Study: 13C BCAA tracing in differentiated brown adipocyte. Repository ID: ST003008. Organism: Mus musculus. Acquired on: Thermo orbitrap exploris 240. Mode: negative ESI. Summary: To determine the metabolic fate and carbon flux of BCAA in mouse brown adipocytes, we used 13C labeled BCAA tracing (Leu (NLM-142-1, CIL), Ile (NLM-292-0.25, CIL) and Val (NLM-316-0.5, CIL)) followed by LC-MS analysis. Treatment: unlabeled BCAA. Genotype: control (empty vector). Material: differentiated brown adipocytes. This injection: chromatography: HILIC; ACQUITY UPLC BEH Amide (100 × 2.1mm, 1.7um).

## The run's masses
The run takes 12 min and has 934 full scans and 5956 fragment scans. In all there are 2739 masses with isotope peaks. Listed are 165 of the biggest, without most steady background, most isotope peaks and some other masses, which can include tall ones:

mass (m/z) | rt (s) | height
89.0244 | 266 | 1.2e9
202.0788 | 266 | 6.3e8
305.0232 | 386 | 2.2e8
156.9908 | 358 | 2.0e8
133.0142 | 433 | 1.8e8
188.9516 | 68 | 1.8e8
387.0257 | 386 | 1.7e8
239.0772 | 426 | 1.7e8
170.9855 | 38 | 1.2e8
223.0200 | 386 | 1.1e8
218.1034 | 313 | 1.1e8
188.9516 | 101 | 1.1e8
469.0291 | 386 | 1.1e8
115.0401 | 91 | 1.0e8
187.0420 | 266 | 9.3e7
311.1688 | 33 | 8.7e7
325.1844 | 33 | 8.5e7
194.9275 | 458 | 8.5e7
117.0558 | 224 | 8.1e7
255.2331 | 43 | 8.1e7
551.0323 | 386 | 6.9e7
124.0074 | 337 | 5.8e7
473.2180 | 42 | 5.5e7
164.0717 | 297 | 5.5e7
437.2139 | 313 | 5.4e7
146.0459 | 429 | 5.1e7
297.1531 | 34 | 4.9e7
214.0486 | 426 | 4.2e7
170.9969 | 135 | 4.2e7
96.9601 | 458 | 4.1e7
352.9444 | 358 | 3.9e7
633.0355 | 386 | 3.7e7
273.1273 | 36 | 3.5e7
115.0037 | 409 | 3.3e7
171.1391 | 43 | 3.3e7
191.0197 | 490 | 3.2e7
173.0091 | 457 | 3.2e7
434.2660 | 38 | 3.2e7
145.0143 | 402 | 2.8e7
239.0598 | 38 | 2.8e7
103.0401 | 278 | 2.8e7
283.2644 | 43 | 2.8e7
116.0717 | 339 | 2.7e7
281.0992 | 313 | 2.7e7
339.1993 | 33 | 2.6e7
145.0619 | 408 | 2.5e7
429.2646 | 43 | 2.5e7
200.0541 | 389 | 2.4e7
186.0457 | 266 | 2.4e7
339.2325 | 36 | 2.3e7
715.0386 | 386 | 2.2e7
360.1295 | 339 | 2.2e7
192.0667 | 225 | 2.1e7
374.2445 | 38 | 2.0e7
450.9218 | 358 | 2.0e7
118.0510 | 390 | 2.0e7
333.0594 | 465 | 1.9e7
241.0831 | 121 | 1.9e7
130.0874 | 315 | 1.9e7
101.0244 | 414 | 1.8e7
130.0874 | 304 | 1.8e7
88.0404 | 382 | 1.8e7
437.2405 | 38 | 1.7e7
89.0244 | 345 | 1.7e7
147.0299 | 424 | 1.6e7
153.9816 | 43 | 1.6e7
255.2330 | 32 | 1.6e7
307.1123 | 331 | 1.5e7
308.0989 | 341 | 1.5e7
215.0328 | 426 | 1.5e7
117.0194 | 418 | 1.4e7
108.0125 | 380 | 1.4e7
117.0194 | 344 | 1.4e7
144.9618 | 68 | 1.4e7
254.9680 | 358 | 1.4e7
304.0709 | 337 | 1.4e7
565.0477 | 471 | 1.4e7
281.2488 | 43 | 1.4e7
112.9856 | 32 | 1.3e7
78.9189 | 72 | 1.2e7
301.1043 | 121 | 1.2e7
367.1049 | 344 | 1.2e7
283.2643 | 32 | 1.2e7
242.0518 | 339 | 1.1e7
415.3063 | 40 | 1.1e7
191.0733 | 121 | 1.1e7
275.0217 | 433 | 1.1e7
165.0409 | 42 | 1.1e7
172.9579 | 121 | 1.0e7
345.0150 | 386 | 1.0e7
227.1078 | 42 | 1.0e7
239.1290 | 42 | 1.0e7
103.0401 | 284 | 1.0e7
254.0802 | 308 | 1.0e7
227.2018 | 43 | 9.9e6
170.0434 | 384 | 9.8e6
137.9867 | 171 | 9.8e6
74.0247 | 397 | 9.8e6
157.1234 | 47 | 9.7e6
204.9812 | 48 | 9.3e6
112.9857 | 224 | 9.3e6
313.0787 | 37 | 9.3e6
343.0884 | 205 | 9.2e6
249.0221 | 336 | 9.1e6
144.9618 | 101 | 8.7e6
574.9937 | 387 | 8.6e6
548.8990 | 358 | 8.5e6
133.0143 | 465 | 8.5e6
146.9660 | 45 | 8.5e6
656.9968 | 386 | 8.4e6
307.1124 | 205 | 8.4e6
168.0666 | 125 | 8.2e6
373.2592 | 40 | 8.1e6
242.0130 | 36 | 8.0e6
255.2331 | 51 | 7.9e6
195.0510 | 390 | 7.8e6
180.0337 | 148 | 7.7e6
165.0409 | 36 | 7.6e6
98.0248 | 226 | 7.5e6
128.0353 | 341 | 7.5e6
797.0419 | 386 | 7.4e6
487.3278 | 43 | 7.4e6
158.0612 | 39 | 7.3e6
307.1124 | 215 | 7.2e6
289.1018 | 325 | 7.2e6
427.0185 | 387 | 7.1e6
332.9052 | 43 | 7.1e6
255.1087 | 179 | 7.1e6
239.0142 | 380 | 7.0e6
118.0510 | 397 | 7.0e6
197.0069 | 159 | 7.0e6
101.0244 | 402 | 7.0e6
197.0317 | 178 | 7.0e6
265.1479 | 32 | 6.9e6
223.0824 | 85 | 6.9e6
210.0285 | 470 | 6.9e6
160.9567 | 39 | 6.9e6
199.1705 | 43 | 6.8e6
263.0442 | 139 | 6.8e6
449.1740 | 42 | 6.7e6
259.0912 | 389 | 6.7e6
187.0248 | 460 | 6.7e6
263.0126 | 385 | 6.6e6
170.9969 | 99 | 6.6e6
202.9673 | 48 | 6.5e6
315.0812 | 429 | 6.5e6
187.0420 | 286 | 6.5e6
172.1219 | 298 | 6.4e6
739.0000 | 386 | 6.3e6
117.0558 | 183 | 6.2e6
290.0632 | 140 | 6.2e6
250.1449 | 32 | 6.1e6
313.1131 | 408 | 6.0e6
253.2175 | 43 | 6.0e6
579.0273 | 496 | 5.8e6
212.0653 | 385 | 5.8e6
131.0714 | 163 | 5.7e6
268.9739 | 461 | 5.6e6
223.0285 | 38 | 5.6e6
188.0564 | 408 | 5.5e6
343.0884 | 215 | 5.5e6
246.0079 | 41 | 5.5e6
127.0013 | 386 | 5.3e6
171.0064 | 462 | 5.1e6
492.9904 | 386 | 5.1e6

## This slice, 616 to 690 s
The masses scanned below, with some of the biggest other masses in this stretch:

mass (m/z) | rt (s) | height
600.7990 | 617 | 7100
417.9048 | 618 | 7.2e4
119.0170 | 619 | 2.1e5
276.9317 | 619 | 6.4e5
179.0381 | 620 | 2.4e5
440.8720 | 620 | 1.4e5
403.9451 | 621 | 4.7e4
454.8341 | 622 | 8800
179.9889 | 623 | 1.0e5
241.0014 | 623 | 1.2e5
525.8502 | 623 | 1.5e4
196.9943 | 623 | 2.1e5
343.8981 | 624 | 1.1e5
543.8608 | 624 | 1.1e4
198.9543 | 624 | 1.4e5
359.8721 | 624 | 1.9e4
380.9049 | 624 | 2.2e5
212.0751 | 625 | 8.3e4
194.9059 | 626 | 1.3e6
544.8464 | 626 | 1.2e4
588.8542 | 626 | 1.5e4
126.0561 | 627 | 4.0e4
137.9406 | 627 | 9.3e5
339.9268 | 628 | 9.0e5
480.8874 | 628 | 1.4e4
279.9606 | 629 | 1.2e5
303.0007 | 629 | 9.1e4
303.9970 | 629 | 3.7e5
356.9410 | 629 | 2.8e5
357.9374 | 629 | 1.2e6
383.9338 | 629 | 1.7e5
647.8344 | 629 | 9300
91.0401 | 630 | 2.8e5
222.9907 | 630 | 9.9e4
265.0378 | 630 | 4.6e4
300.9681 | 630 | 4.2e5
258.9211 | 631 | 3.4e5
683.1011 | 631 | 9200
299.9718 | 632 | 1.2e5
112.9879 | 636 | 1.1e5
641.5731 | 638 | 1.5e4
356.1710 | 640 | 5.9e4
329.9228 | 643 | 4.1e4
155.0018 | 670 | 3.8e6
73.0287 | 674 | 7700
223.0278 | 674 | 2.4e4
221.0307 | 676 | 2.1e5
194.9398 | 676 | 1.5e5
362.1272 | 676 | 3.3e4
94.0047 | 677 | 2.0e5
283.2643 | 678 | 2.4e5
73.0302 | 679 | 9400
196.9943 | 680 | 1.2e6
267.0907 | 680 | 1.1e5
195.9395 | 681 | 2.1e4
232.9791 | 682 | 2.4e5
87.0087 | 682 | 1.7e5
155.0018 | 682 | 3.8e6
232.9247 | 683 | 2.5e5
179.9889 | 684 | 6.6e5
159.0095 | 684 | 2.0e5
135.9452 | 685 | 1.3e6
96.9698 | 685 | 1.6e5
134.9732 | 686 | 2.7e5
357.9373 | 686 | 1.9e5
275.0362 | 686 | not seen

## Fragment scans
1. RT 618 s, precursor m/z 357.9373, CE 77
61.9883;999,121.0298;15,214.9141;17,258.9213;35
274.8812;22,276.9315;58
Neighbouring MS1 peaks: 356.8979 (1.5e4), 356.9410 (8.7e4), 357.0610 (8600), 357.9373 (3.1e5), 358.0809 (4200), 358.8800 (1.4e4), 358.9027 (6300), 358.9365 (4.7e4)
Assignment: Formula candidates: C12H6BrFNO6- 0.25.

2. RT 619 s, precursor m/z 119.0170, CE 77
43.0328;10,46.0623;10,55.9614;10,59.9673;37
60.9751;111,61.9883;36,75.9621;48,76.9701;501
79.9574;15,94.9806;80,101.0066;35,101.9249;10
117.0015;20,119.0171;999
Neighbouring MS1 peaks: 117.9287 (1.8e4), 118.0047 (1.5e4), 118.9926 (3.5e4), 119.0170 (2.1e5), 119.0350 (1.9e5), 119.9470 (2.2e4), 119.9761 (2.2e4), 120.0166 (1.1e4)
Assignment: Best ion formula, uncertain: C4H7O2S-. Confidence 0.51. The spectrum may be mixed.
Assigned peaks: 60.9751 = CHOS- (C3H6O lost); 76.9701 = CHO2S- (C3H6 lost); 101.0066 = C4H5OS- (H2O lost); 119.0171 = C4H7O2S- (precursor)

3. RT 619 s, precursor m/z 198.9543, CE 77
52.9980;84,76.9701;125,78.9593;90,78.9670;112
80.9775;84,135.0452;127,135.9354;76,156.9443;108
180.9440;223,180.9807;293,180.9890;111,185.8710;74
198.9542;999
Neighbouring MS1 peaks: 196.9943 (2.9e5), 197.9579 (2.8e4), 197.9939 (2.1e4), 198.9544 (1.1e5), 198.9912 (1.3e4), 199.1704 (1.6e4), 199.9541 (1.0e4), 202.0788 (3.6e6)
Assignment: Likely inorganic or metal-containing ion. Confidence 0.80.

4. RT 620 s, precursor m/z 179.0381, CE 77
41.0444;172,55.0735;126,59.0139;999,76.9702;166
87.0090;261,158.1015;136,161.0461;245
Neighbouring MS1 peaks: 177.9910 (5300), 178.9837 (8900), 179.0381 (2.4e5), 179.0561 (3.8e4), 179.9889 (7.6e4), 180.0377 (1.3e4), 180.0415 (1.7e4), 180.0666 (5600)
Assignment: Best ion formula, uncertain: C6H11O4S-. Confidence 0.52.
Assigned peaks: 59.0139 = C2H3O2- (C4H8O2S lost); 76.9702 = CHO2S- (C5H10O2 lost); 87.0090 = C3H3O3- (C3H8OS lost)

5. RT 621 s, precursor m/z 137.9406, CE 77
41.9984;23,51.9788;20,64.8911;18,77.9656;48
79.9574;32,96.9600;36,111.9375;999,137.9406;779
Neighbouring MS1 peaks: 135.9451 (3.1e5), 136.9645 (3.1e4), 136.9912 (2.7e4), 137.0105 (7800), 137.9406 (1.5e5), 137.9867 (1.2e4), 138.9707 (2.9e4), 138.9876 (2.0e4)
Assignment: Likely inorganic or metal-containing ion. A better scan would help confirm this. Confidence 0.78.

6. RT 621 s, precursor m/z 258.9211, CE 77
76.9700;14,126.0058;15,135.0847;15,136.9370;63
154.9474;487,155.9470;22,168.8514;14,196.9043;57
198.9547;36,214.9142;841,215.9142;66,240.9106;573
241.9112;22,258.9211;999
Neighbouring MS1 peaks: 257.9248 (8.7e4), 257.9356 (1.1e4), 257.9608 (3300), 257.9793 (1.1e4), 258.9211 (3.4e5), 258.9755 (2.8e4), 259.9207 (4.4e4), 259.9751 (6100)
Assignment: Likely inorganic or metal-containing ion. Confidence 0.80.

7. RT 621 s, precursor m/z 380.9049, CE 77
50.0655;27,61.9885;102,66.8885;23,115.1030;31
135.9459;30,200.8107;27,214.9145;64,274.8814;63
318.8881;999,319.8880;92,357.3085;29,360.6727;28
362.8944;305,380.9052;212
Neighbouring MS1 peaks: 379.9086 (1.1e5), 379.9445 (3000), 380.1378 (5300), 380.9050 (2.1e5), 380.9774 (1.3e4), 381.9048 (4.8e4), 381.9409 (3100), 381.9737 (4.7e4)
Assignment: Likely inorganic or metal-containing ion. Confidence 0.80.

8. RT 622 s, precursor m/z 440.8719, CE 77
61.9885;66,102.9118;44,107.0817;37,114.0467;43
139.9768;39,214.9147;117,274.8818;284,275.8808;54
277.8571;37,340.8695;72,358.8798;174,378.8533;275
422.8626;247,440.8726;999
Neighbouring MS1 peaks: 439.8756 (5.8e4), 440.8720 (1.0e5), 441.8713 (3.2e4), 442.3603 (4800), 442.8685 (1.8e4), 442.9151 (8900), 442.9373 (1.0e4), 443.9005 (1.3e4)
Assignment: Likely inorganic or metal-containing ion. Confidence 0.80.

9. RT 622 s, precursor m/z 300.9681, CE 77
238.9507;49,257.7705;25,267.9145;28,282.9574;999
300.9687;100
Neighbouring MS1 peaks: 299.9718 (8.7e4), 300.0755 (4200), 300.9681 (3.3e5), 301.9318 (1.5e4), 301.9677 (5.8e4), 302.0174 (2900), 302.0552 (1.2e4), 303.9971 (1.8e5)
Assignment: Likely inorganic or metal-containing ion. Confidence 0.65.

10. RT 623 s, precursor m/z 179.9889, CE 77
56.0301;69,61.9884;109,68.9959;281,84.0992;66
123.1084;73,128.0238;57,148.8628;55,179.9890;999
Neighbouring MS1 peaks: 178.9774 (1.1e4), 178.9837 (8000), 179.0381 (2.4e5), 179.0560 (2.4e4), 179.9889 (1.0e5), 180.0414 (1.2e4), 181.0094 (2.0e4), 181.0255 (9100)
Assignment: Best ion formula, uncertain: C3F6NO-. A better scan would help confirm this.

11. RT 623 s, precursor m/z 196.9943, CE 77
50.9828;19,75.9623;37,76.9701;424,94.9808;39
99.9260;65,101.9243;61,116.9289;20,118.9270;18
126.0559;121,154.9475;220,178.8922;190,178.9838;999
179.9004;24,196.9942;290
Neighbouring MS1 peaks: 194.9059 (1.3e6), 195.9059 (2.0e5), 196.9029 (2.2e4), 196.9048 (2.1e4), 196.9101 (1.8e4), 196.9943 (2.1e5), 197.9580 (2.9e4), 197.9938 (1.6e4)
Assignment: Likely inorganic or metal-containing ion. Confidence 0.80.

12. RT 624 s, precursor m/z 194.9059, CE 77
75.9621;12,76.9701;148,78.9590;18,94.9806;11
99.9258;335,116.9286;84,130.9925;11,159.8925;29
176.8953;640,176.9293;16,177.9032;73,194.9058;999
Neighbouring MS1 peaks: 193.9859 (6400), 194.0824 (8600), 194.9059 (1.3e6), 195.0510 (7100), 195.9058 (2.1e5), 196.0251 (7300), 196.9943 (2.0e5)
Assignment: Likely inorganic or metal-containing ion. Confidence 0.80.

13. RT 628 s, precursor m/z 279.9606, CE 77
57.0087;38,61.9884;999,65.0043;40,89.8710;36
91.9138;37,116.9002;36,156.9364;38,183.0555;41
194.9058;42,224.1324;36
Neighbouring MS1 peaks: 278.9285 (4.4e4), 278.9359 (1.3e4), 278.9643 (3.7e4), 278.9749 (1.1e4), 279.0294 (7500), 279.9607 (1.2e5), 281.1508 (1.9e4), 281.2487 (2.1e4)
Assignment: Formula candidates: C9H8Cl2NO3S- 0.10.

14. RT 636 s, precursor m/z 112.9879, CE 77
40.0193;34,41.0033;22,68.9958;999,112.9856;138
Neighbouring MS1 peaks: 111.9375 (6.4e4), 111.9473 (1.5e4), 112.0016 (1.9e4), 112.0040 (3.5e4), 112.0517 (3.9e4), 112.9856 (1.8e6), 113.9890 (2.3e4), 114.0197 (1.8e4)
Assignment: Likely formula C4H2O4 ([M-H]-, ion C4HO4-).

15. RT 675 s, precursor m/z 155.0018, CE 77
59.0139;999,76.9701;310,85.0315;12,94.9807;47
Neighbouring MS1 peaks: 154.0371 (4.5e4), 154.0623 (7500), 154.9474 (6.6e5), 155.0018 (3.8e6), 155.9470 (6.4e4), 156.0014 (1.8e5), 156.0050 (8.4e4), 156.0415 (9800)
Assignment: Best ion formula, uncertain: C3H7O5S-. This spectrum alone may not be enough to confirm it. Confidence 0.84.
Chance of each structure for C3H8O5S [M-H]-: LLQ, O=S(=O)(O)CC(O)CO, p=0.45; 2,2-dihydroxypropane-1-sulfonic acid, CC(O)(O)CS(=O)(=O)O, p=0.03; something else, p=0.52
Assigned peaks: 59.0139 = C2H3O2- (CH4O3S lost); 76.9701 = CHO2S- (C2H6O3 lost); 94.9807 = CH3O3S- (C2H4O2 lost)

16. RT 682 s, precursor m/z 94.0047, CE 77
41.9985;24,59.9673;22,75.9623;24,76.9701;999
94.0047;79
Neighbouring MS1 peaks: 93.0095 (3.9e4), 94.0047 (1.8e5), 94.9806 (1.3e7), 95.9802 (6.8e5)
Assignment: Likely inorganic or metal-containing ion. Confidence 0.80.

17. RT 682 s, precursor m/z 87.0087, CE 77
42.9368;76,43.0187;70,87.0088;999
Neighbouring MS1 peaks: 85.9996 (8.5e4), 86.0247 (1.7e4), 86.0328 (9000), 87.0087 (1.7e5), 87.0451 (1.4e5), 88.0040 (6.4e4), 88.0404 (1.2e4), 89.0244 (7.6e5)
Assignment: Composition C3H3O3-; not identified further.

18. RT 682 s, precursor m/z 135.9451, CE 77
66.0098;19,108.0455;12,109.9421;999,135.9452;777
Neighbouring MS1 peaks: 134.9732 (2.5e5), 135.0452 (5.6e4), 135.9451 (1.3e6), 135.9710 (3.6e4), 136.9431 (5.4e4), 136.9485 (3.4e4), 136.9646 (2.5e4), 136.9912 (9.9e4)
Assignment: Likely inorganic or metal-containing ion. Confidence 0.80.

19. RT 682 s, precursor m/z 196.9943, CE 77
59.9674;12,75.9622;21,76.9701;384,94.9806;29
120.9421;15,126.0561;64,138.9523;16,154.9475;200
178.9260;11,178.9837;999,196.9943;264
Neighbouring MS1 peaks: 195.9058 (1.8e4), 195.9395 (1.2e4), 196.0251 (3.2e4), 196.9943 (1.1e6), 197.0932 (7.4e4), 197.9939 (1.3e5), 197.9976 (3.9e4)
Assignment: Likely inorganic or metal-containing ion. Confidence 0.80.

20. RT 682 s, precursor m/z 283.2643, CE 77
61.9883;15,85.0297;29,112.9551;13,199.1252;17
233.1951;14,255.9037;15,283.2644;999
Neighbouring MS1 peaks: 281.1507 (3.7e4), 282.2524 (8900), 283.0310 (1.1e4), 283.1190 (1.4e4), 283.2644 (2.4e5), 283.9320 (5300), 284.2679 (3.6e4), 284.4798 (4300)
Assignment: Best ion formula, uncertain: C18H35O2-.

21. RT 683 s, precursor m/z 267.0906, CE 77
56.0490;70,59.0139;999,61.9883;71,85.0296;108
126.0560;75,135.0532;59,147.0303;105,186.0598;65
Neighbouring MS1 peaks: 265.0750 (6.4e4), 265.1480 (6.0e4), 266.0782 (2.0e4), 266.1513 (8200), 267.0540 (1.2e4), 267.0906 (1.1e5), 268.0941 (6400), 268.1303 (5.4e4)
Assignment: Best ion formula, uncertain: C10H19O6S-. A better scan would help confirm this. Confidence 0.72.
Assigned peaks: 59.0139 = C2H3O2-; 85.0296 = C4H5O2- (C6H14O4S lost); 147.0303 = C5H7O5- (C5H12OS lost)

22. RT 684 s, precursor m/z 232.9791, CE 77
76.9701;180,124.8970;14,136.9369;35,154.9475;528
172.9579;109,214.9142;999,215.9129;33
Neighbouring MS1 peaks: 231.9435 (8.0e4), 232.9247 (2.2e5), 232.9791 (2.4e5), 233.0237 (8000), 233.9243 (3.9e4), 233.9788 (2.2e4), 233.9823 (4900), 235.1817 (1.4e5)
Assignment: Likely inorganic or metal-containing ion. Confidence 0.80. The spectrum may be mixed.

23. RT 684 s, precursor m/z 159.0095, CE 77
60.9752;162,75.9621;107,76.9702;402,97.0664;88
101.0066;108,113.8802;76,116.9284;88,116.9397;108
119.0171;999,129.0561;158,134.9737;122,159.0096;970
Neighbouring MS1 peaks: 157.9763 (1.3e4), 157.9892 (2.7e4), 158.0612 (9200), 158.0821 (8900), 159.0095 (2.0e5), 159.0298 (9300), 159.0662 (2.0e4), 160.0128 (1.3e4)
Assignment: Unknown.

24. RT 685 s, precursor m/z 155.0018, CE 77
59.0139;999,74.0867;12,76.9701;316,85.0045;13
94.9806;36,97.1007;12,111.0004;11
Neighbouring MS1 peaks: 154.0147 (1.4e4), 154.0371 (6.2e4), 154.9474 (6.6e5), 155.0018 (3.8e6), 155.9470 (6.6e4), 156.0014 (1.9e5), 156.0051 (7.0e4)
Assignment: Best ion formula, uncertain: C3H7O5S-. This spectrum alone may not be enough to confirm it. Confidence 0.84.
Chance of each structure for C3H8O5S [M-H]-: LLQ, O=S(=O)(O)CC(O)CO, p=0.45; 2,2-dihydroxypropane-1-sulfonic acid, CC(O)(O)CS(=O)(=O)O, p=0.03; something else, p=0.52
Assigned peaks: 59.0139 = C2H3O2- (CH4O3S lost); 76.9701 = CHO2S- (C2H6O3 lost)

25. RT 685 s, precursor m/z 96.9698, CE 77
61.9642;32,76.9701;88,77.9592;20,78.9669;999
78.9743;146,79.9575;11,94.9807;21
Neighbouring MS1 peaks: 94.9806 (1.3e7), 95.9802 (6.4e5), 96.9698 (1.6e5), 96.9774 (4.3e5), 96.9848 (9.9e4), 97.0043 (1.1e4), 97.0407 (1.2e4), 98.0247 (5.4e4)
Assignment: Likely inorganic or metal-containing ion. Confidence 0.80. The spectrum may be mixed.

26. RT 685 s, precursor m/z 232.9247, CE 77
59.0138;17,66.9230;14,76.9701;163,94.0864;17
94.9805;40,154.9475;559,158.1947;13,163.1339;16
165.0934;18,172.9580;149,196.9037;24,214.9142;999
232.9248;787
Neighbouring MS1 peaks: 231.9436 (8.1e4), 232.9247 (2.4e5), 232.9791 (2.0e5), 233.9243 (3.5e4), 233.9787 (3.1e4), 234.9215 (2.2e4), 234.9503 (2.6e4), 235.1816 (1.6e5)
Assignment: Likely inorganic or metal-containing ion. Confidence 0.80.

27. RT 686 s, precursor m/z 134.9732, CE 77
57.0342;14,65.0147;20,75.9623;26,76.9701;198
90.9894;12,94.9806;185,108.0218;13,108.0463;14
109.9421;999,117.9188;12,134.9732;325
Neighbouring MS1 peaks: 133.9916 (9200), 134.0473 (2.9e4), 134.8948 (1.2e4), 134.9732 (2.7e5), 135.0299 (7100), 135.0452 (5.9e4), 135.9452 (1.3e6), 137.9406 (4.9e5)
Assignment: Likely inorganic or metal-containing ion. Confidence 0.80.

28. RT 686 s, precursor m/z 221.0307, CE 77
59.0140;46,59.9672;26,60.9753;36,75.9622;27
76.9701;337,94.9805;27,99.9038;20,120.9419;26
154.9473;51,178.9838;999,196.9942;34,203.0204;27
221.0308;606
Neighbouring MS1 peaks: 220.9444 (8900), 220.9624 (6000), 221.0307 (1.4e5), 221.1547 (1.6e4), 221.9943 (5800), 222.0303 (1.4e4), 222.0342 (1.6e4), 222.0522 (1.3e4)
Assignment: Likely inorganic or metal-containing ion. Confidence 0.80.

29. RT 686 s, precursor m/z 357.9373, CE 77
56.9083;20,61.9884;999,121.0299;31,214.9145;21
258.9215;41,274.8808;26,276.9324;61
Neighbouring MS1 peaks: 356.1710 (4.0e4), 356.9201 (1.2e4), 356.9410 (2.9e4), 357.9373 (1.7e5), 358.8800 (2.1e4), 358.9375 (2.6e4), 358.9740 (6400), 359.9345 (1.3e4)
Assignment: Formula candidates: C12H6BrFNO6- 0.20.

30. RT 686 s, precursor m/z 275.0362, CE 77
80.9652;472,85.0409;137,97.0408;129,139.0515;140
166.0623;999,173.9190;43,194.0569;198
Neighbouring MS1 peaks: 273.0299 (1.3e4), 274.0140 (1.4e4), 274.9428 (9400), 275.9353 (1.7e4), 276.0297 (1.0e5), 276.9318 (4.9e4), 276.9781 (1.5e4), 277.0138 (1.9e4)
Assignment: By mass alone: 139.0515 C6H7N2O2-, 97.0408 C4H5N2O-, 85.0409 C3H5N2O-.

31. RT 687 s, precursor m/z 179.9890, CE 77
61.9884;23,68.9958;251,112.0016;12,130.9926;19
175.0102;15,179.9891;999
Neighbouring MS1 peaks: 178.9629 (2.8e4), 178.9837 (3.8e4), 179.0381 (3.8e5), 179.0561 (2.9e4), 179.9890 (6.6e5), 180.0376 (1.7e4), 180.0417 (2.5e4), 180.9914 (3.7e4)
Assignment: Best ion formula, uncertain: C3F6NO-. Confidence 0.65.
Chance of each structure for C3HF6NO [M-H]-: 2,2,2-trifluoro-N-(trifluoromethyl)acetamide, O=C(NC(F)(F)F)C(F)(F)F, p=0.21; N-(1,1,1,3,3,3-hexafluoropropan-2-ylidene)hydroxylamine, ON=C(C(F)(F)F)C(F)(F)F, p=0.16; something else, p=0.63
Assigned peaks: 68.9958 = CF3- (C2F3NO lost); 130.9926 = C3F5- (FNO lost); 179.9891 = C3F6NO- (precursor)

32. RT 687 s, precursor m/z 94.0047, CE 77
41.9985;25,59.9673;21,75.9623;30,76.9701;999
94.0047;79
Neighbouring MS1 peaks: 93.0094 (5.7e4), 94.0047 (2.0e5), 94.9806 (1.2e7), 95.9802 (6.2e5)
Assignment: Likely inorganic or metal-containing ion. Confidence 0.80.

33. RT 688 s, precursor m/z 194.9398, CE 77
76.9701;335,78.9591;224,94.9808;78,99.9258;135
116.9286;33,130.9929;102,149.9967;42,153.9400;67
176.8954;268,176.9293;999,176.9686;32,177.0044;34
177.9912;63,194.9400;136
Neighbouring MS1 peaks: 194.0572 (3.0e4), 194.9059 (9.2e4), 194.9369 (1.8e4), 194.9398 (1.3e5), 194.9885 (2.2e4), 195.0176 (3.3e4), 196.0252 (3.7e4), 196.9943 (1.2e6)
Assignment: Likely inorganic or metal-containing ion. Confidence 0.80. The spectrum may be mixed.

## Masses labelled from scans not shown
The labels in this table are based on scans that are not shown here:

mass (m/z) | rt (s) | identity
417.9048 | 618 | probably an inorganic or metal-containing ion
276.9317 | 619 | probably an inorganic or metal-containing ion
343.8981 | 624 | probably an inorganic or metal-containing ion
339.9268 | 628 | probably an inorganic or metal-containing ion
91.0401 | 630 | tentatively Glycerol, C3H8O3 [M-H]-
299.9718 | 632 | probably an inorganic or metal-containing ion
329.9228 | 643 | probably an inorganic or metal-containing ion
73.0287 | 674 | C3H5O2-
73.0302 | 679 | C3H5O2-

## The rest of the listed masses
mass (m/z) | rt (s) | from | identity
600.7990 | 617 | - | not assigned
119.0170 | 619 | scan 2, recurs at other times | tentatively C4H7O2S- (the spectrum may be mixed) (perhaps background, or a peak's tail)
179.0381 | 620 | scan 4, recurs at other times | tentatively C6H11O4S- (perhaps background, or a peak's tail)
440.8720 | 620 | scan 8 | probably an inorganic or metal-containing ion
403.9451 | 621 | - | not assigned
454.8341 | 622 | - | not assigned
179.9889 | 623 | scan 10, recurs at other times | tentatively C3F6NO- (perhaps background, or a peak's tail)
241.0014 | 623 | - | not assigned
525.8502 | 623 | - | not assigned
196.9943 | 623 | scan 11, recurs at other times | probably an inorganic or metal-containing ion (perhaps background, or a peak's tail)
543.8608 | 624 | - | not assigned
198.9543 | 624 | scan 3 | probably an inorganic or metal-containing ion
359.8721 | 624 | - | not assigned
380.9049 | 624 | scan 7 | probably an inorganic or metal-containing ion
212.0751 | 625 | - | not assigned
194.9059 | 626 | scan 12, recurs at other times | probably an inorganic or metal-containing ion (perhaps background, or a peak's tail)
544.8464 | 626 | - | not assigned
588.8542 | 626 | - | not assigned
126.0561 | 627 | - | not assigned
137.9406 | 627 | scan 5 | probably an inorganic or metal-containing ion
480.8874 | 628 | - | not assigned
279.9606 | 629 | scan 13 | not assigned
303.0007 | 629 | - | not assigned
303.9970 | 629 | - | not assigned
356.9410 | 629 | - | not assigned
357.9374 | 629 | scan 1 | not assigned
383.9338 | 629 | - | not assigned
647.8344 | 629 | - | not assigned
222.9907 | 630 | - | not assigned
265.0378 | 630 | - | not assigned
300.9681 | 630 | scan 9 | probably an inorganic or metal-containing ion
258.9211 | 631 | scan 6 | probably an inorganic or metal-containing ion
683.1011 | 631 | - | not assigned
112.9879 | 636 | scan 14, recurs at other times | probably C4H2O4 [M-H]- (perhaps background, or a peak's tail)
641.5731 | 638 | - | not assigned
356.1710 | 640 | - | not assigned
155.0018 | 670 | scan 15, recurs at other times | tentatively C3H7O5S- (perhaps background, or a peak's tail)
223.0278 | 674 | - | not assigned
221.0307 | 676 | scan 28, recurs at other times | probably an inorganic or metal-containing ion (perhaps background, or a peak's tail)
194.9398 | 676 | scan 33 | probably an inorganic or metal-containing ion
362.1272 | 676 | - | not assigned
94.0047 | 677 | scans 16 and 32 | probably an inorganic or metal-containing ion
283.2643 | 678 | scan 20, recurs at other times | tentatively C18H35O2- (perhaps background, or a peak's tail)
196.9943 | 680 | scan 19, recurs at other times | probably an inorganic or metal-containing ion (perhaps background, or a peak's tail)
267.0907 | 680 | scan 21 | tentatively C10H19O6S-
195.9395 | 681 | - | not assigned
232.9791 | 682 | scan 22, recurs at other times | probably an inorganic or metal-containing ion (perhaps background, or a peak's tail)
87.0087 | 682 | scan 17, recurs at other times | probably C3H3O3- (perhaps background, or a peak's tail)
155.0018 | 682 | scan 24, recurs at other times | tentatively C3H7O5S- (perhaps background, or a peak's tail)
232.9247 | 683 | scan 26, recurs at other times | probably an inorganic or metal-containing ion (perhaps background, or a peak's tail)
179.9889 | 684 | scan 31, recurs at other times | tentatively C3F6NO- (perhaps background, or a peak's tail)
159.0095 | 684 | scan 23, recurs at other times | not assigned (perhaps background, or a peak's tail)
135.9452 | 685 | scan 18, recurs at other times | probably an inorganic or metal-containing ion (perhaps background, or a peak's tail)
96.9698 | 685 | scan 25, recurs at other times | probably an inorganic or metal-containing ion (perhaps background, or a peak's tail)
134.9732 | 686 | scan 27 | probably an inorganic or metal-containing ion
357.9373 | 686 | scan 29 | not assigned
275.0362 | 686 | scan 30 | not assigned